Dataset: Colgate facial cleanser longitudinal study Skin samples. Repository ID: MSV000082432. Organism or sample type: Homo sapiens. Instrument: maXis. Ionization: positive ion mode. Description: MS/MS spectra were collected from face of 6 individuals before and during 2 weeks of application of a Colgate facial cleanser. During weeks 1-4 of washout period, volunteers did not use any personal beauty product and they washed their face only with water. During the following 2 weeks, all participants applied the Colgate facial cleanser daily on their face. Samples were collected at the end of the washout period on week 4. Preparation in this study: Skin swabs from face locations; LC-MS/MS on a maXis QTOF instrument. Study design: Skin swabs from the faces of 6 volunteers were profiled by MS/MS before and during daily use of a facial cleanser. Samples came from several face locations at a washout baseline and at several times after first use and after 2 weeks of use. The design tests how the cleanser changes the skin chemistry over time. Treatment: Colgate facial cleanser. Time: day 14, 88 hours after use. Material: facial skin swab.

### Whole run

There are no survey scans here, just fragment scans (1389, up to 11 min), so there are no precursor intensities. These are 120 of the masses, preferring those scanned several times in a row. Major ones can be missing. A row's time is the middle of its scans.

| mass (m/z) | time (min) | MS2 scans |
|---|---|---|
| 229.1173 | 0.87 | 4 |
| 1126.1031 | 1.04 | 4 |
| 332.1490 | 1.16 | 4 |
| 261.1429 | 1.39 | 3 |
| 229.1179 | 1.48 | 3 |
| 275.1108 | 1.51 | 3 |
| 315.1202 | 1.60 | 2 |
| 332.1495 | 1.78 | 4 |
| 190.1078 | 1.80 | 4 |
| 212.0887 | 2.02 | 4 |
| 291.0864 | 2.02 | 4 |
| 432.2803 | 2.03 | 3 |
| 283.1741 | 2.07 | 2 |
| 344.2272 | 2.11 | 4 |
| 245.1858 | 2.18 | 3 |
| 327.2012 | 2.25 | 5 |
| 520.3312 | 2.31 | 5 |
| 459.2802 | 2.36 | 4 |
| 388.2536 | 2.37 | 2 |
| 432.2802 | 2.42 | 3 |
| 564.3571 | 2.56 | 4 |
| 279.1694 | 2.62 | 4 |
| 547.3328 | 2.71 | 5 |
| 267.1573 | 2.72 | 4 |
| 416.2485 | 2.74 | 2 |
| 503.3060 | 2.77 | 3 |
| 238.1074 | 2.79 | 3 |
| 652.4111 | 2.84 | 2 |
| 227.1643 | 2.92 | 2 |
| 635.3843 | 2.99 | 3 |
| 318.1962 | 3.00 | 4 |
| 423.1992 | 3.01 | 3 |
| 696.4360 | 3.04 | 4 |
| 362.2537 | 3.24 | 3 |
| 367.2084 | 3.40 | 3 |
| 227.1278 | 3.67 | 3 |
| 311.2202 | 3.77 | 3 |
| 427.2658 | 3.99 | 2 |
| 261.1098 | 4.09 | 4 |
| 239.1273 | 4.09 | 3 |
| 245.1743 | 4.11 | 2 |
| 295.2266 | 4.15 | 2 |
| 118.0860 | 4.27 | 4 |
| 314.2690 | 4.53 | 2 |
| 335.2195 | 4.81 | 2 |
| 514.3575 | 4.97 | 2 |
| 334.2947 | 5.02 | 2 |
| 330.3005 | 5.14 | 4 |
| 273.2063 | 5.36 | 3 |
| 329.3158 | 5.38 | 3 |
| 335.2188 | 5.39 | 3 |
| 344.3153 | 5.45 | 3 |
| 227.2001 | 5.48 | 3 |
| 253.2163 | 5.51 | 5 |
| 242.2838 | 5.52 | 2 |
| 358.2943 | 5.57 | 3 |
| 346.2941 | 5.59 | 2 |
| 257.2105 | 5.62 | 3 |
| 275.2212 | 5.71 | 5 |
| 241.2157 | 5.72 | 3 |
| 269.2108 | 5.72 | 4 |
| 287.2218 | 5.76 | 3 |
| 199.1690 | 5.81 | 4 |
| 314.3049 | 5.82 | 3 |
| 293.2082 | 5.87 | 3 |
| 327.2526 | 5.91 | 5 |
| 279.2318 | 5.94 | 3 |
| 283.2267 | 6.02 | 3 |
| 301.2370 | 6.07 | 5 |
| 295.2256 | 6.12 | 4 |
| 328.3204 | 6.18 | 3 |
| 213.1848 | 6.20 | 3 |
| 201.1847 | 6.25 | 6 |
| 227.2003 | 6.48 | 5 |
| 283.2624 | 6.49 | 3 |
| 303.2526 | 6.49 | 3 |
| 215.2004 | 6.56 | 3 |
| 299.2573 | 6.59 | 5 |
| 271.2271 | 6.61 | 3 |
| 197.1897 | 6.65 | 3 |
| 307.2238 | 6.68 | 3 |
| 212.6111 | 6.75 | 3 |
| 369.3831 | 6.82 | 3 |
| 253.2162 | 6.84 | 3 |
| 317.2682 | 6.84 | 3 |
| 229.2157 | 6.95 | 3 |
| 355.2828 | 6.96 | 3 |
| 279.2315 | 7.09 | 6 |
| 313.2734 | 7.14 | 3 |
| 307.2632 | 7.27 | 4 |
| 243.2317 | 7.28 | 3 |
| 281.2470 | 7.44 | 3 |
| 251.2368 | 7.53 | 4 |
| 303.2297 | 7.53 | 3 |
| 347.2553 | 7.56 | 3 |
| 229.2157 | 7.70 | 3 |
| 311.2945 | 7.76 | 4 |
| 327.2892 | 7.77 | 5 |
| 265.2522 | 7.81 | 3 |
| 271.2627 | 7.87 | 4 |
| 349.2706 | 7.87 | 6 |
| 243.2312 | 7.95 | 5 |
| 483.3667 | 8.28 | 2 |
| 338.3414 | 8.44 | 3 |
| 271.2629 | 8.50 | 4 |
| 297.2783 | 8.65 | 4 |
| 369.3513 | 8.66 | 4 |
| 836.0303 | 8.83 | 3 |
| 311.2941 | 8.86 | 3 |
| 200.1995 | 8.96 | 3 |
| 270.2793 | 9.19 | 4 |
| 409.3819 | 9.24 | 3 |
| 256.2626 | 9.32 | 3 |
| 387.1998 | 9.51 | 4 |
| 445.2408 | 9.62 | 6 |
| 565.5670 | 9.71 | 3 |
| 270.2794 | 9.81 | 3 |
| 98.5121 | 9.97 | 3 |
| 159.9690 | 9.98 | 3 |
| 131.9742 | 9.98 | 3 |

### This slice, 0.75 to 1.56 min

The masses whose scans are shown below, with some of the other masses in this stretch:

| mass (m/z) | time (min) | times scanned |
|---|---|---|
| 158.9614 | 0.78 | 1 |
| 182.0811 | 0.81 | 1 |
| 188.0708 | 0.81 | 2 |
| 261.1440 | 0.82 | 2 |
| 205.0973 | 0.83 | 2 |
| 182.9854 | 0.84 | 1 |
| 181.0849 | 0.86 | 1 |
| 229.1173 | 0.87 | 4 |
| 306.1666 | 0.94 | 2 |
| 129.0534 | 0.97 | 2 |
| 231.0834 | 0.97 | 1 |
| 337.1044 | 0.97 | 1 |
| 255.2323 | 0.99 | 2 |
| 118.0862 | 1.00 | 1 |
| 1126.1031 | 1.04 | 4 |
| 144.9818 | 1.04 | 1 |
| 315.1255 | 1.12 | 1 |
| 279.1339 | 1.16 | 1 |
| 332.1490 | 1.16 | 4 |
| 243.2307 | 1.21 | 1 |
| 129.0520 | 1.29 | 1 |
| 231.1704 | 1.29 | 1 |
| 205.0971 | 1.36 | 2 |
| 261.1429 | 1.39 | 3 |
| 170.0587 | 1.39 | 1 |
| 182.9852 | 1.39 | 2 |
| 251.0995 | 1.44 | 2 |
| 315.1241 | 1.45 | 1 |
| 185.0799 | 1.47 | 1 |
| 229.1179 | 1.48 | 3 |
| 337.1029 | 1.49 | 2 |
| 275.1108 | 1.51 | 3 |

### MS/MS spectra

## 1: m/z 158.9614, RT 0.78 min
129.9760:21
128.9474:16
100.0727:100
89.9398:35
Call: Likely salt cluster ion. A better scan would help confirm this. (p = 0.55)

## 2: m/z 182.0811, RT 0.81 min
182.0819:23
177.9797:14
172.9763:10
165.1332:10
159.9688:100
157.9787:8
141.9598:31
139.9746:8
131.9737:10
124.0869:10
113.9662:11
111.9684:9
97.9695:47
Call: Tentative composition C9H12NO3+. Some main peaks are unassigned, so the spectrum may be mixed.

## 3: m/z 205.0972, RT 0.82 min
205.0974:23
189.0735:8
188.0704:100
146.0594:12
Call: [M+H]+ of C11H12N2O2, probably Tryptophan, NC(Cc1c[nH]c2ccccc12)C(=O)O. (p = 0.78). Class: Indoles and derivatives.
Peak assignments:
  205.0974 precursor
  188.0704 C11H10NO2+ loss of NH3
  146.0594 C9H8NO+ loss of C2H5NO
Candidates for C11H12N2O2 [M+H]+, with the chance of each:
  Tryptophan, NC(Cc1c[nH]c2ccccc12)C(=O)O, p=0.78
  something else, p=0.22

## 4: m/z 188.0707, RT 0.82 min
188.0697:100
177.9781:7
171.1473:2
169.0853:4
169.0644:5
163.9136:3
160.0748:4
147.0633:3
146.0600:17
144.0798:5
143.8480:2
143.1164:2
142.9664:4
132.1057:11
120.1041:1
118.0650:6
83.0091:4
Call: Comes out with scan 3, and together they fit one molecule, C11H12N2O2, as [M+H]+ there and [M+H-NH3]+ here. That would make the ion C11H10NO2+.

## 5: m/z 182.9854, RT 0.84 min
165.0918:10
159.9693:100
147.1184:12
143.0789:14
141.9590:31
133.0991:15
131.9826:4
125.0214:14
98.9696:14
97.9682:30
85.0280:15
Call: Likely inorganic or metal-containing ion. (p = 0.80)

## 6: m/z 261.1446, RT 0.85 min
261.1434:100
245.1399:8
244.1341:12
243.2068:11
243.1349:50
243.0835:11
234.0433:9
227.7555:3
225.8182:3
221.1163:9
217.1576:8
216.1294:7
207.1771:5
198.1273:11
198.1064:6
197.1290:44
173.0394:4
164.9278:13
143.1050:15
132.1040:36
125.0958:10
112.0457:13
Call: Tentatively gamma-Glutamylleucine, CC(C)CC(NC(=O)CCC(N)C(=O)O)C(=O)O or a related isomer (C11H20N2O5, [M+H]+).

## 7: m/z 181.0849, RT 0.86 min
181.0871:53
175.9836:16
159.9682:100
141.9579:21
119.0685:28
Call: Tentative composition C10H13O3+.

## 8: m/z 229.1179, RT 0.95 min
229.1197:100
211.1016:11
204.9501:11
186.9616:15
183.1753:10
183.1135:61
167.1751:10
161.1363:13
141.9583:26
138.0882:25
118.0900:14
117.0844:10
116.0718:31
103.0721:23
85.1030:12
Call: Ion C10H17N2O4+, likely [M+H]+ of C10H16N2O4; structure open.

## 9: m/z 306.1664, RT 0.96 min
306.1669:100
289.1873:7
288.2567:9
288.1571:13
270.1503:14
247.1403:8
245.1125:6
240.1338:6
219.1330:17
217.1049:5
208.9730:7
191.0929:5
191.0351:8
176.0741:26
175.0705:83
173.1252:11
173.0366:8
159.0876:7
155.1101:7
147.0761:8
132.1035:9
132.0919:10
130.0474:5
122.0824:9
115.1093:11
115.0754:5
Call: Ion C12H24N3O6+, likely [M+H]+ of C12H23N3O6; structure open. (p = 0.91). Class: Polypeptides. A better scan would help confirm this.
Peak assignments:
  306.1669 precursor
  288.1571 C12H22N3O5+ loss of H2O
  245.1125 C10H17N2O5+ loss of C2H7NO
  240.1338 C11H18N3O3+
  219.1330 C9H19N2O4+ loss of C3H5NO2
  175.0705 C6H11N2O4+
  147.0761 C5H11N2O3+
  115.0754 C6H11O2+
Candidates for C12H23N3O6 [M+H]+, with the chance of each:
  Ser-Ser-Leu, CC(C)CC(NC(=O)C(CO)NC(=O)C(N)CO)C(=O)O, p=0.14
  Ser-Ser-Ile, CCC(C)C(NC(=O)C(CO)NC(=O)C(N)CO)C(=O)O, p=0.11
  something else, p=0.75

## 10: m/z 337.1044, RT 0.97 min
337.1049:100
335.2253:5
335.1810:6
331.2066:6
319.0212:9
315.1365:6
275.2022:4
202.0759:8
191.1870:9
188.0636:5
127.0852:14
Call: Tentative composition C18H18NaO5+. This ion alone may not settle the call.

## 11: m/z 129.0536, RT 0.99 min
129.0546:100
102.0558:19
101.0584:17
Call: Tentative composition C6H9O3+.

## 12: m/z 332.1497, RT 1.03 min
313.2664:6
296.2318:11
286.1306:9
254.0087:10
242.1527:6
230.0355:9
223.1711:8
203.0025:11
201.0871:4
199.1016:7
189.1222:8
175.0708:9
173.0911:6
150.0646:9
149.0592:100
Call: Tentative composition C18H22NO5+. (p = 0.64).
Peak assignments:
  242.1527 C16H20NO+ loss of C2H2O4
  149.0592 C9H9O2+

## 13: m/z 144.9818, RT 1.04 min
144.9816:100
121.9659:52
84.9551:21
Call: Tentative composition C5H2N2NaS+. A better scan would help confirm this.

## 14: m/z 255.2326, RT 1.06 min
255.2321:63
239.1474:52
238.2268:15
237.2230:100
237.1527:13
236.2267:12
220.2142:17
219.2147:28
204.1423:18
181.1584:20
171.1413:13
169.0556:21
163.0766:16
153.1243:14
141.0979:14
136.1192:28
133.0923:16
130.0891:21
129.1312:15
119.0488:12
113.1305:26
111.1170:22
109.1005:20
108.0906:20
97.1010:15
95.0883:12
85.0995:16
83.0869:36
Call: Tentative composition C16H31O2+. Some main peaks are unassigned, so the spectrum may be mixed.

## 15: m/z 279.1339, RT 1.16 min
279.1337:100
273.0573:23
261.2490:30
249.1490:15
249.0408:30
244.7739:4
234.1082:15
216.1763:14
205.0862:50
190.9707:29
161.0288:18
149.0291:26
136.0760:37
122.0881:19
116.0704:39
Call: Tentative composition C14H19N2O4+. A better scan would help confirm this.

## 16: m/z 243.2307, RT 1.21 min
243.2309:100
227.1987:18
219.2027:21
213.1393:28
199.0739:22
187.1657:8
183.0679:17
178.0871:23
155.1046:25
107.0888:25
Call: Tentative composition C15H31O2+. A better scan would help confirm this. Some main peaks are unassigned, so the spectrum may be mixed.

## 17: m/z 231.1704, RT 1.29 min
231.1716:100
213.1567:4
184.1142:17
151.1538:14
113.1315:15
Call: Composition C11H23N2O3+; not identified further. A better scan would help confirm this.

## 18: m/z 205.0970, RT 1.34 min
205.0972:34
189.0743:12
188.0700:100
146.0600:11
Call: [M+H]+ of C11H12N2O2, probably Tryptophan, NC(Cc1c[nH]c2ccccc12)C(=O)O. (p = 0.83).
Peak assignments:
  205.0972 precursor
  188.0700 C11H10NO2+ loss of NH3
  146.0600 C9H8NO+ loss of C2H5NO
Candidates for C11H12N2O2 [M+H]+, with the chance of each:
  Tryptophan, NC(Cc1c[nH]c2ccccc12)C(=O)O, p=0.83
  something else, p=0.17

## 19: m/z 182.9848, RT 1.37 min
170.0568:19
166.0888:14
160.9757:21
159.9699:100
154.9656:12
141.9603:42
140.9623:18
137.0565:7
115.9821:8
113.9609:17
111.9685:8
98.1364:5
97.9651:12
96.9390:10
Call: Likely inorganic or metal-containing ion. (p = 0.80)

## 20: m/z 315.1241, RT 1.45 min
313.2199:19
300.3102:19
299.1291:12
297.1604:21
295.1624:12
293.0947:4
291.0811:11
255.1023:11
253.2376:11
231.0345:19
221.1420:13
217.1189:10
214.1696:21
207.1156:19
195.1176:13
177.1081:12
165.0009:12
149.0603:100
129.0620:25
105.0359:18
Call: [M+H]+ of C18H18O5; best candidate, uncertain: Diethylene glycol dibenzoate, O=C(OCCOCCOC(=O)c1ccccc1)c1ccccc1.

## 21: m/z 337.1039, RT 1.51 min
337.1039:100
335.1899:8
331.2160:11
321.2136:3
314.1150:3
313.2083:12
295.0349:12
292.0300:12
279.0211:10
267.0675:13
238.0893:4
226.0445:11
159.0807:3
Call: Tentative composition C18H18NaO5+. This ion alone may not settle the call.

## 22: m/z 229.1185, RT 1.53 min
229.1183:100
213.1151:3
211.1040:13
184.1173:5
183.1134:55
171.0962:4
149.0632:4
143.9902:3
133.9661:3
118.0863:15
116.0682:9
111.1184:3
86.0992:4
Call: Ion C10H17N2O4+, likely [M+H]+ of C10H16N2O4; structure open. A better scan would help confirm this. (p = 0.82).
Peak assignments:
  229.1183 precursor
  183.1134 C9H15N2O2+ loss of CH2O2
  118.0863 C5H12NO2+
Candidates for C10H16N2O4 [M+H]+, with the chance of each:
  Pyroglutamylvaline, CC(C)C(NC(=O)C1CCC(=O)N1)C(=O)O, p=0.24
  something else, p=0.76

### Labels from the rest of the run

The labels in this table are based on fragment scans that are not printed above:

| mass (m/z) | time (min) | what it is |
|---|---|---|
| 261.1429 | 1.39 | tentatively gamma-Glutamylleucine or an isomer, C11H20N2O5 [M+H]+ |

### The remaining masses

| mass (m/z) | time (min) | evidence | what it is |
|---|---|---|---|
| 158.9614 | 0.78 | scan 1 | probably a salt cluster ion |
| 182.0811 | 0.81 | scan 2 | tentatively C9H12NO3+ (the spectrum may be mixed) |
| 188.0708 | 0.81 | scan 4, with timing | probably [M+H-NH3]+ of the molecule that gives 205.0973 (likely Tryptophan) |
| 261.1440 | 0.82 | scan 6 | tentatively gamma-Glutamylleucine or an isomer, C11H20N2O5 [M+H]+ |
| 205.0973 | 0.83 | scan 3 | likely Tryptophan, C11H12N2O2 [M+H]+ |
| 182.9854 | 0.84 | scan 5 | probably an inorganic or metal-containing ion |
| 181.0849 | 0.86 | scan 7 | tentatively C10H13O3+ |
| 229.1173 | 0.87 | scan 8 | probably C10H16N2O4 [M+H]+ |
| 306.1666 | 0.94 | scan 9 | probably C12H23N3O6 [M+H]+ |
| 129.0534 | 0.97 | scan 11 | tentatively C6H9O3+ |
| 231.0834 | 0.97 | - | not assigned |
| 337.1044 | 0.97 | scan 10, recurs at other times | tentatively C18H18NaO5+ (perhaps background, or a peak's tail) |
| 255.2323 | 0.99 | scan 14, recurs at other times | tentatively C16H31O2+ (the spectrum may be mixed) (perhaps background, or a peak's tail) |
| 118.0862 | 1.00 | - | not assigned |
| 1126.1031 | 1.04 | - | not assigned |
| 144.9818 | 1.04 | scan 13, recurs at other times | tentatively C5H2N2NaS+ (perhaps background, or a peak's tail) |
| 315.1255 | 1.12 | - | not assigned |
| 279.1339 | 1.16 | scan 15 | tentatively C14H19N2O4+ |
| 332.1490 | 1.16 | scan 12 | tentatively C18H22NO5+ |
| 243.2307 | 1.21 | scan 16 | tentatively C15H31O2+ (the spectrum may be mixed) |
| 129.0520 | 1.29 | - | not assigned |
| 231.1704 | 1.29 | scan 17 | probably C11H23N2O3+ |
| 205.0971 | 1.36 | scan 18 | likely Tryptophan, C11H12N2O2 [M+H]+ |
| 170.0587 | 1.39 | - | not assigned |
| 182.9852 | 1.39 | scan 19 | probably an inorganic or metal-containing ion |
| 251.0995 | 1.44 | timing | probably [M+Na]+ of the molecule that gives 229.1179 (C10H16N2O4) |
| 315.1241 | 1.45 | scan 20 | tentatively Diethylene glycol dibenzoate, C18H18O5 [M+H]+, usually a lab contaminant |
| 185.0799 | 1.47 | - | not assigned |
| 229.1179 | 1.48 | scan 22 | probably C10H16N2O4 [M+H]+ |
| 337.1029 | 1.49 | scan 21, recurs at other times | tentatively C18H18NaO5+ (perhaps background, or a peak's tail) |
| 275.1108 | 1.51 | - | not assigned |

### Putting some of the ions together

- At 0.83 min, 2 masses probably come from one molecule, likely Tryptophan (C11H12N2O2): 205.0973 [M+H]+ and 188.0708 [M+H-NH3]+.
- At 1.48 min, 2 masses probably come from one molecule, C10H16N2O4: 229.1179 [M+H]+ and 251.0995 [M+Na]+.